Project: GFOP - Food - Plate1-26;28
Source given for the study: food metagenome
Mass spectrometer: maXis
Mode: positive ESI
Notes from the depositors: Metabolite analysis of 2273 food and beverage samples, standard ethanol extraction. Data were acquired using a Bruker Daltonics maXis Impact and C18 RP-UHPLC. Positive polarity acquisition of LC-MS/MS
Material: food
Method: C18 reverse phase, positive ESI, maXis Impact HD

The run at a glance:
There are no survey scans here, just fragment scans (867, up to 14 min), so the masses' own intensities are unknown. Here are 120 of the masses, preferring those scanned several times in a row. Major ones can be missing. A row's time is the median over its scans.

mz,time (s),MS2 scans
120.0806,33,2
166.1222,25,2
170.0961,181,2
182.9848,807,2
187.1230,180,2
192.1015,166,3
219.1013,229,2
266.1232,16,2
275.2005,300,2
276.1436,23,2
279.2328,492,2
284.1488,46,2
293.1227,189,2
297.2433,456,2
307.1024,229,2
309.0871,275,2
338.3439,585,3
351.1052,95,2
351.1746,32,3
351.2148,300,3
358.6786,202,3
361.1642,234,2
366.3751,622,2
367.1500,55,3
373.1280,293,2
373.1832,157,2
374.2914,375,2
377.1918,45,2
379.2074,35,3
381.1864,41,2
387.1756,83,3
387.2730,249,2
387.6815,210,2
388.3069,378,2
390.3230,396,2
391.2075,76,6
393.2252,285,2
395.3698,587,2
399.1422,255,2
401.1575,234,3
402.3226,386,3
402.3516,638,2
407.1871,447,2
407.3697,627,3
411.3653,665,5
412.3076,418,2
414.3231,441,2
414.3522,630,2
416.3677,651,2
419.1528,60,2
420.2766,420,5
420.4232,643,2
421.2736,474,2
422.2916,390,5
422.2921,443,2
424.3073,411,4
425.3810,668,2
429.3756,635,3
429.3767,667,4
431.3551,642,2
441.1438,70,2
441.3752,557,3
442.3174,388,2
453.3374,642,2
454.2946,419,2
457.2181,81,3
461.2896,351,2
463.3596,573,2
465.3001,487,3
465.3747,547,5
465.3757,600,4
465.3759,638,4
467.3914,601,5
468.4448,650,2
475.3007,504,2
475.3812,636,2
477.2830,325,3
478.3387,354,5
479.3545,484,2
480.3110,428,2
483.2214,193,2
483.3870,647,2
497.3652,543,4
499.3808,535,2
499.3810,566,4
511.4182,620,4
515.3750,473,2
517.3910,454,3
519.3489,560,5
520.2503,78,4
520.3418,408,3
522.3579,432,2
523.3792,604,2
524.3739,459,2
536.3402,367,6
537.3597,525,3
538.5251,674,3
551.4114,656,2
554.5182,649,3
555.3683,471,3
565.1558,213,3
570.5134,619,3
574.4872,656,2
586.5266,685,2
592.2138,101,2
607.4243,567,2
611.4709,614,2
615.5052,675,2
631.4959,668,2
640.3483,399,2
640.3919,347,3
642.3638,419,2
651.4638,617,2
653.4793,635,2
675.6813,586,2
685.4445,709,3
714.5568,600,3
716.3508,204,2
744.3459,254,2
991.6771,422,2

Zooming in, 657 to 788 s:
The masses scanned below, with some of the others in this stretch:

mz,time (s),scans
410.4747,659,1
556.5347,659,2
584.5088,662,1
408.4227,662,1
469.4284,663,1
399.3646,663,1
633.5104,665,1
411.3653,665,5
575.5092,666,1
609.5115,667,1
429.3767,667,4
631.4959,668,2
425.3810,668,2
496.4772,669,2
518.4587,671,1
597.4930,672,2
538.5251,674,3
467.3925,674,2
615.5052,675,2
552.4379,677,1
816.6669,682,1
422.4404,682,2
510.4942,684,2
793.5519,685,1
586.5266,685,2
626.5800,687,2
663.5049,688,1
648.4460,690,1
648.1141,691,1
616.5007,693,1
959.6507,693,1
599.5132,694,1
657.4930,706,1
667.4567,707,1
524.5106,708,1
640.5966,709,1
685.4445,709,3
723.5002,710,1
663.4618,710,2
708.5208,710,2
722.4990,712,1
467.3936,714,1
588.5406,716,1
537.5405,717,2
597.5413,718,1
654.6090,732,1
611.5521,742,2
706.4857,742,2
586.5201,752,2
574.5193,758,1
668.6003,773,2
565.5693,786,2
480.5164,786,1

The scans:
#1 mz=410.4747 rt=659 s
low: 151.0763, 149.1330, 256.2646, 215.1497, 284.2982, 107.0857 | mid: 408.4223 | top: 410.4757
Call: Best ion formula, uncertain: C28H60N+. A better scan would help confirm this.

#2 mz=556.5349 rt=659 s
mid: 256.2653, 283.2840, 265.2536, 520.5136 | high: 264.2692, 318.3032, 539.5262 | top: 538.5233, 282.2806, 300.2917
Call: Likely the lipid Cer 34:0;O3 (C34H69NO4, [M+H]+). Confidence 0.80.
Assigned peaks:
538.5233: C34H68NO3+ loss of H2O
520.5136: C34H66NO2+ loss of 2 H2O
318.3032: C18H40NO3+
300.2917: C18H38NO2+
282.2806: C18H36NO+
265.2536: C18H33O+
264.2692: C18H34N+
256.2653: C16H34NO+

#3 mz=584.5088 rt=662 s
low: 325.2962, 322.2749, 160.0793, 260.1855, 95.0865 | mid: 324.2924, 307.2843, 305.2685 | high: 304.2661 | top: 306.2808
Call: Likely formula C38H65NO3 ([M+H]+, ion C38H66NO3+). Confidence 0.84.
Assigned peaks:
324.2924: C20H38NO2+
322.2749: C20H36NO2+
306.2808: C20H36NO+
304.2661: C20H34NO+
Ranked candidates for C38H65NO3 [M+H]+:
CCC=CCC=CCC=CCCCCCCCC(=O)NCCOC(=O)CCCCCCCC=CCC=CCCCCC (in silico) (0.11)
none of these (0.89)

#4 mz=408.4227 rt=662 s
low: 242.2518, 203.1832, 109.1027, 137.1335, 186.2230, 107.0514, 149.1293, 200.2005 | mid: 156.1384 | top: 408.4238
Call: The ion is C27H54NO+. A better scan would help confirm this. Confidence 0.92.
Assigned peaks:
408.4238: C27H54NO+ precursor
200.2005: C12H26NO+
186.2230: C12H28N+
156.1384: C9H18NO+
137.1335: C10H17+
109.1027: C8H13+
Ranked candidates for C27H53NO [M+H]+:
N-pentyldocos-11-enamide, CCCCCCCCCCC=CCCCCCCCCCC(=O)NCCCCC (0.27)
none of these (0.73)

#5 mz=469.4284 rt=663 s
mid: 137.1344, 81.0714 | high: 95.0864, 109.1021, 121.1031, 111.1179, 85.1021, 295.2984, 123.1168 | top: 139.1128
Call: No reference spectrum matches. Ranked ion formulas (unconfirmed): C29H57O4+, score 0.52. The first would be C29H56O4 as [M+H]+. If C29H57O4+: assigned ions: 295.2984 C20H39O+, 139.1128 C9H15O+, 137.1344 C10H17+, 123.1168 C9H15+, 121.1031 C9H13+, 111.1179 C8H15+, 109.1021 C8H13+, 95.0864 C7H11+, 85.1021 C6H13+, 81.0714 C6H9+.

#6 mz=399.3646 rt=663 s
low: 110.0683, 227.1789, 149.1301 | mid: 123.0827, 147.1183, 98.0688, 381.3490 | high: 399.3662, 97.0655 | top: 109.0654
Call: Likely formula C28H46O ([M+H]+, ion C28H47O+). Confidence 0.89.
Assigned peaks:
399.3662: C28H47O+ precursor
381.3490: C28H45+ loss of H2O
227.1789: C17H23+
147.1183: C11H15+
109.0654: C7H9O+
97.0655: C6H9O+

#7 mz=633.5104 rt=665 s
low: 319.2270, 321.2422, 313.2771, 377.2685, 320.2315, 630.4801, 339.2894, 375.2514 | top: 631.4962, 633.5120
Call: Best ion formula, uncertain: C37H70NaO6+.

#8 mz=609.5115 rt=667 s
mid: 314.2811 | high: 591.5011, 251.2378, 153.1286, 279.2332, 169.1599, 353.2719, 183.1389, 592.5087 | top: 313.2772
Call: Best ion formula, uncertain: C37H69O6+.
Assigned peaks:
591.5011: C37H67O5+ loss of H2O
353.2719: C21H37O4+
313.2772: C19H37O3+
279.2332: C18H31O2+
251.2378: C17H31O+
183.1389: C11H19O2+
169.1599: C11H21O+
153.1286: C10H17O+

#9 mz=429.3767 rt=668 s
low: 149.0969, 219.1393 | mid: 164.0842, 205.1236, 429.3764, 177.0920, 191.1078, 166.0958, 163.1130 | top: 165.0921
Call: Likely formula C29H48O2 ([M+H]+, ion C29H49O2+). Confidence 0.74.
Assigned peaks:
429.3764: C29H49O2+ precursor
219.1393: C14H19O2+
205.1236: C13H17O2+
191.1078: C12H15O2+
177.0920: C11H13O2+
165.0921: C10H13O2+
163.1130: C11H15O+
149.0969: C10H13O+

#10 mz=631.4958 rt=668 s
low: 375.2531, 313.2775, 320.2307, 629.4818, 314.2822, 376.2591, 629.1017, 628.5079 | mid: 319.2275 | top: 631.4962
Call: Likely formula C37H68O6 ([M+Na]+, ion C37H68NaO6+). Confidence 0.96.
Assigned peaks:
631.4962: C37H68NaO6+ precursor
375.2531: C21H36NaO4+
313.2775: C19H37O3+

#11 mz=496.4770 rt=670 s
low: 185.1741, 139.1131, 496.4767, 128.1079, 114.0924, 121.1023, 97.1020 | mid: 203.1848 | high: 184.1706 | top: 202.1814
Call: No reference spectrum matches. Ranked ion formulas (unconfirmed): C31H62NO3+, score 0.37.

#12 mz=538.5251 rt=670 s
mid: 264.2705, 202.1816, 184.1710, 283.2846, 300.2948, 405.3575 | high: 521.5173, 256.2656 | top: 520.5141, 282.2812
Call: Likely formula C34H67NO3 ([M+H]+, ion C34H68NO3+). Confidence 0.90.
Assigned peaks:
520.5141: C34H66NO2+ loss of H2O
282.2812: C18H36NO+
264.2705: C18H34N+
256.2656: C16H34NO+
202.1816: C11H24NO2+
184.1710: C11H22NO+

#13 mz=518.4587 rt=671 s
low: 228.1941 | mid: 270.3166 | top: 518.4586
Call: Best ion formula, uncertain: C33H60NO3+. Another ion of the same compound would help confirm this. Confidence 0.86.
Assigned peaks:
518.4586: C33H60NO3+ precursor
270.3166: C18H40N+
228.1941: C13H26NO2+

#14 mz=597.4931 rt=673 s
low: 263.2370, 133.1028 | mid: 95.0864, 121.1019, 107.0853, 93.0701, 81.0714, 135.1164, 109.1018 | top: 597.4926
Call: Best ion formula, uncertain: C39H65O4+.
Assigned peaks:
597.4926: C39H65O4+ precursor
263.2370: C18H31O+
135.1164: C10H15+
133.1028: C10H13+
121.1019: C9H13+
109.1018: C8H13+
107.0853: C8H11+
95.0864: C7H11+
93.0701: C7H9+
81.0714: C6H9+

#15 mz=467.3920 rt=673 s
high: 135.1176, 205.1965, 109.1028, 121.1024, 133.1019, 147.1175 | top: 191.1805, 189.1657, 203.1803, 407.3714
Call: The ion is C32H51O2+. Confidence 1.00. Likely class: Prenol lipids.
Assigned peaks:
407.3714: C30H47+ loss of C2H4O2
205.1965: C15H25+
203.1803: C15H23+
191.1805: C14H23+
189.1657: C14H21+
147.1175: C11H15+
135.1176: C10H15+
133.1019: C10H13+
121.1024: C9H13+
109.1028: C8H13+

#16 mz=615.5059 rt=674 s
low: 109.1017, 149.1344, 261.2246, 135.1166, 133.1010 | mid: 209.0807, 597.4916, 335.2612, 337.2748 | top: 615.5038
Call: Likely formula C39H66O5 ([M+H]+, ion C39H67O5+). Confidence 0.92.
Assigned peaks:
615.5038: C39H67O5+ precursor
597.4916: C39H65O4+ loss of H2O
337.2748: C21H37O3+
335.2612: C21H35O3+
209.0807: C11H13O4+
135.1166: C10H15+
133.1010: C10H13+
109.1017: C8H13+

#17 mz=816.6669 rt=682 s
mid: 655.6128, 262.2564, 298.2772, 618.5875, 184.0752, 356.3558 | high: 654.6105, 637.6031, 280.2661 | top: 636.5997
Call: Tentatively the lipid HexCer 40:1;O4 (C46H89NO10, [M+H]+). Confidence 0.67.
Assigned peaks:
654.6105: C40H80NO5+
636.5997: C40H78NO4+
618.5875: C40H76NO3+
356.3558: C22H46NO2+
298.2772: C18H36NO2+
280.2661: C18H34NO+
184.0752: C12H10NO+

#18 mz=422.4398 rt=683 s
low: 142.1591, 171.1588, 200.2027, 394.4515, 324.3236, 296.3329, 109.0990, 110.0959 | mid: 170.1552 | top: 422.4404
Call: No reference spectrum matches. Ranked ion formulas (unconfirmed): C28H56NO+, score 0.40. Small ions: 142.1591 C9H20N+.

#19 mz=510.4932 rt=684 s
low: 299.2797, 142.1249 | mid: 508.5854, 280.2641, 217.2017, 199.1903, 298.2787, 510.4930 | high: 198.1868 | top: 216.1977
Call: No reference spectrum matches. Ranked ion formulas (unconfirmed): C32H64NO3+, score 0.34.

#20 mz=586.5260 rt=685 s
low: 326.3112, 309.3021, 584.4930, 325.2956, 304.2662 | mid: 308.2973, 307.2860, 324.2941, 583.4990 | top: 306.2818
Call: Likely formula C38H67NO3 ([M+H]+, ion C38H68NO3+). Confidence 0.90.
Assigned peaks:
308.2973: C20H38NO+
306.2818: C20H36NO+
Ranked candidates for C38H67NO3 [M+H]+:
CCCCCC=CCC=CCCCCCCCC(=O)NCCOC(=O)CCCCCCCC=CCC=CCCCCC (in silico) (0.18)
CCCCCC=CCC=CCCCCCCCC(=O)N(CCO)C(=O)CCCCCCCC=CCC=CCCCCC (0.04)
none of these (0.78)

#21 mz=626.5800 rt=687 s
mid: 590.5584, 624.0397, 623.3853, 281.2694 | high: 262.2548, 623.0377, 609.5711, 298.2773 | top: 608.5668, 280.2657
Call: Tentatively the lipid Cer 38:1;O4 (C38H75NO5, [M+H]+). Confidence 0.58.
Assigned peaks:
608.5668: C38H74NO4+ loss of H2O
298.2773: C18H36NO2+
280.2657: C18H34NO+
262.2548: C18H32N+

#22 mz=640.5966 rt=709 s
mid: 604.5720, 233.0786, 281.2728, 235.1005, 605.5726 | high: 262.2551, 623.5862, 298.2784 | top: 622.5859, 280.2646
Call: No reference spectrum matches. No formula scored well. Losses from the precursor: H2O to 622.5859, 2 H2O to 604.5720.

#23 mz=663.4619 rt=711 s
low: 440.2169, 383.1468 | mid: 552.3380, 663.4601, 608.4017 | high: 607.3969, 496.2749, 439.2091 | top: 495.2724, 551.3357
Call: Likely Tris(2,4-di-tert-butylphenyl)phosphate, CC(C)(C)c1ccc(OP(=O)(Oc2ccc(C(C)(C)C)cc2C(C)(C)C)Oc2ccc(C(C)(C)C)cc2C(C)(C)C)c(C(C)(C)C)c1 (C42H63O4P, [M+H]+). Some main peaks are unassigned, so the spectrum may be mixed.

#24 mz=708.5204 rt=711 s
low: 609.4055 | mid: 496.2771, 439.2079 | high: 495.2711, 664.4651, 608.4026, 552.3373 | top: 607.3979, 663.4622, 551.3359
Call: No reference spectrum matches. Ranked ion formulas (unconfirmed): C37H75NO9P+, score 0.14. Losses from the precursor: C2H7N to 663.4622.

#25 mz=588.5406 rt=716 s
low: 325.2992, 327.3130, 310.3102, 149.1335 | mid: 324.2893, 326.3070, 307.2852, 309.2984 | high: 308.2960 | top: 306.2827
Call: Likely formula C38H69NO3 ([M+H]+, ion C38H70NO3+). Confidence 0.89.
Assigned peaks:
326.3070: C20H40NO2+
324.2893: C20H38NO2+
310.3102: C20H40NO+
308.2960: C20H38NO+
306.2827: C20H36NO+
Ranked candidates for C38H69NO3 [M+H]+:
CCCCCC=CCC=CCCCCCCCC(=O)NCCOC(=O)CCCCCCCC=CCCCCCCCC (in silico) (0.19)
none of these (0.81)

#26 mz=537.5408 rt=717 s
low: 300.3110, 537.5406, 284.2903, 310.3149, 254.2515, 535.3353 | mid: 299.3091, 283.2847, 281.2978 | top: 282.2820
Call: [M+H]+ of C34H68N2O2; a weak lead is N-[2-(hexadecanoylamino)ethyl]hexadecanamide, CCCCCCCCCCCCCCCC(=O)NCCNC(=O)CCCCCCCCCCCCCCC or something close to it. Confidence 0.68.
Assigned peaks:
537.5406: C34H69N2O2+ precursor
299.3091: C18H39N2O+
282.2820: C18H36NO+
281.2978: C18H37N2+

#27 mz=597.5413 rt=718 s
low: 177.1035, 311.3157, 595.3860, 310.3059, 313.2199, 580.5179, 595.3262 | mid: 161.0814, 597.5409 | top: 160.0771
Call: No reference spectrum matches. Ranked ion formulas (unconfirmed): C38H69N4O+, score 0.23.

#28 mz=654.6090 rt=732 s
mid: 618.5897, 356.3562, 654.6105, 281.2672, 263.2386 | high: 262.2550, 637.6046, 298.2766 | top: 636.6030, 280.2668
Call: The ion is C40H80NO5+. Confidence 1.00. Likely class: Sphingolipids.
Assigned peaks:
654.6105: C40H80NO5+ precursor
356.3562: C22H46NO2+
298.2766: C18H36NO2+
280.2668: C18H34NO+
263.2386: C18H31O+
262.2550: C18H32N+

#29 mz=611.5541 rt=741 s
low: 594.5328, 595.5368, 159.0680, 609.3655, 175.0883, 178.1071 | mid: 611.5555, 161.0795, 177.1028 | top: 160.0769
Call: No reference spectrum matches. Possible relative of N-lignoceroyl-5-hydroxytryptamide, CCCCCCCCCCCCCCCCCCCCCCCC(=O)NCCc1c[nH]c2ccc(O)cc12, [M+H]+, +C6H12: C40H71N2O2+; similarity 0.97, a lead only. No formula scored well.

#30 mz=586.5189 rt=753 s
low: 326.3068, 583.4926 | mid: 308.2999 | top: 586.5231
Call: The ion is C36H69NNaO3+. Another ion of the same compound would help confirm this.

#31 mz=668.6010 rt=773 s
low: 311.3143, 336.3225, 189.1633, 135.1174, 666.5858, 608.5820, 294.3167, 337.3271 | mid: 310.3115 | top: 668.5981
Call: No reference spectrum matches. No formula scored well. Losses from the precursor: C2H4O2 to 608.5820. Small ions: 135.1174 C10H15+.

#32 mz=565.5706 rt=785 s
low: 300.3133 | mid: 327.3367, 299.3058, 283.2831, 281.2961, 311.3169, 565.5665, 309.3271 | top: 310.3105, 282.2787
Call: [M+H]+ of C36H72N2O2; a weak lead is N-[2-(hexadecanoylamino)ethyl]octadecanamide, CCCCCCCCCCCCCCCCCC(=O)NCCNC(=O)CCCCCCCCCCCCCCC or something close to it. Confidence 0.64. Likely class: Fatty Acyls.
Assigned peaks:
565.5665: C36H73N2O2+ precursor
327.3367: C20H43N2O+
310.3105: C20H40NO+
309.3271: C20H41N2+
299.3058: C18H39N2O+
282.2787: C18H36NO+
281.2961: C18H37N2+

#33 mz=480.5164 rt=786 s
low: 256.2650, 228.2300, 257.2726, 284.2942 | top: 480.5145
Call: Likely formula C32H65NO ([M+H]+, ion C32H66NO+). Confidence 0.98.
Assigned peaks:
480.5145: C32H66NO+ precursor
284.2942: C18H38NO+
256.2650: C16H34NO+
228.2300: C14H30NO+
Ranked candidates for C32H65NO [M+H]+:
N-octadecyltetradecanamide, CCCCCCCCCCCCCCCCCCNC(=O)CCCCCCCCCCCCC (0.28)
N-hexadecylhexadecanamide, CCCCCCCCCCCCCCCCNC(=O)CCCCCCCCCCCCCCC (0.24)
N-tetradecyloctadecanamide, CCCCCCCCCCCCCCCCCC(=O)NCCCCCCCCCCCCCC (0.07)
none of these (0.41)

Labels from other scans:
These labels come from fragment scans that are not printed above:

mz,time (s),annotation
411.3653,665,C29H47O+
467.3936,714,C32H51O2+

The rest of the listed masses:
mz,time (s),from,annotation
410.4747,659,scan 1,tentatively C28H60N+
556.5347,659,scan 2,"likely Cer 34:0;O3, C34H69NO4 [M+H]+"
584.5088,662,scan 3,probably C38H65NO3 [M+H]+
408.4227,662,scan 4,probably C27H54NO+
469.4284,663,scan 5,unlabelled
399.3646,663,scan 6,probably C28H46O [M+H]+
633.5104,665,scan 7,tentatively C37H70NaO6+
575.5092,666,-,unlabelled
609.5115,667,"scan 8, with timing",probably [M+H]+ of the molecule that gives 631.4959 (C37H68O6)
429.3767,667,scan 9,probably C29H48O2 [M+H]+
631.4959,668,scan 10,probably C37H68O6 [M+Na]+
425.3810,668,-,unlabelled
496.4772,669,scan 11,unlabelled
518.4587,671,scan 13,tentatively C33H60NO3+
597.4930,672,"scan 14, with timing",probably [M+H-H2O]+ of the molecule that gives 615.5052 (C39H66O5)
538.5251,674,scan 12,probably C34H67NO3 [M+H]+
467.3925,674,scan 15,C32H51O2+
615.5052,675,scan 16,probably C39H66O5 [M+H]+
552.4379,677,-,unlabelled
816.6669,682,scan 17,"tentatively HexCer 40:1;O4, C46H89NO10 [M+H]+"
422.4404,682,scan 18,unlabelled
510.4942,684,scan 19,unlabelled
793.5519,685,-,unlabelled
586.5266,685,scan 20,probably C38H67NO3 [M+H]+
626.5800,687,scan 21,"tentatively Cer 38:1;O4, C38H75NO5 [M+H]+"
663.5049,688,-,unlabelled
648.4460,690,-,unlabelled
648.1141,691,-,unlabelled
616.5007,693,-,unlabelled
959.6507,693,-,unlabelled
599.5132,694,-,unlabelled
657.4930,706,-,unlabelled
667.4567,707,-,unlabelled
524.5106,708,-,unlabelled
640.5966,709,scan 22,unlabelled
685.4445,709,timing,"probably [M+Na]+ of the molecule that gives 663.4618 (likely Tris(2,4-di-tert-butylphenyl)phosphate), usually a lab contaminant"
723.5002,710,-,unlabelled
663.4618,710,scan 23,"likely Tris(2,4-di-tert-butylphenyl)phosphate, C42H63O4P [M+H]+ (the spectrum may be mixed), usually a lab contaminant"
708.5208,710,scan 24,unlabelled
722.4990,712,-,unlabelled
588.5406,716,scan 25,probably C38H69NO3 [M+H]+
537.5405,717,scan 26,"tentatively N-[2-(hexadecanoylamino)ethyl]hexadecanamide or an isomer, C34H68N2O2 [M+H]+, usually a lab contaminant"
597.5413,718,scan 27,unlabelled
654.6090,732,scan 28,C40H80NO5+
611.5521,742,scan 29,unlabelled
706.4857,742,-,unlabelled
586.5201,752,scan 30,probably C36H69NNaO3+
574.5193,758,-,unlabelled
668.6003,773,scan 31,unlabelled
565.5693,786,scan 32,"tentatively N-[2-(hexadecanoylamino)ethyl]octadecanamide or an isomer, C36H72N2O2 [M+H]+, usually a lab contaminant"
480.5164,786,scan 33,probably C32H65NO [M+H]+

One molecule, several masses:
- At 668 s, 2 masses probably come from one molecule, C37H68O6: 631.4959 [M+Na]+ and 609.5115 [M+H]+.
- At 675 s, 2 masses probably come from one molecule, C39H66O5: 615.5052 [M+H]+ and 597.4930 [M+H-H2O]+.
- At 710 s, 2 masses probably come from one molecule, likely Tris(2,4-di-tert-butylphenyl)phosphate (C42H63O4P), usually a lab contaminant: 663.4618 [M+H]+ and 685.4445 [M+Na]+.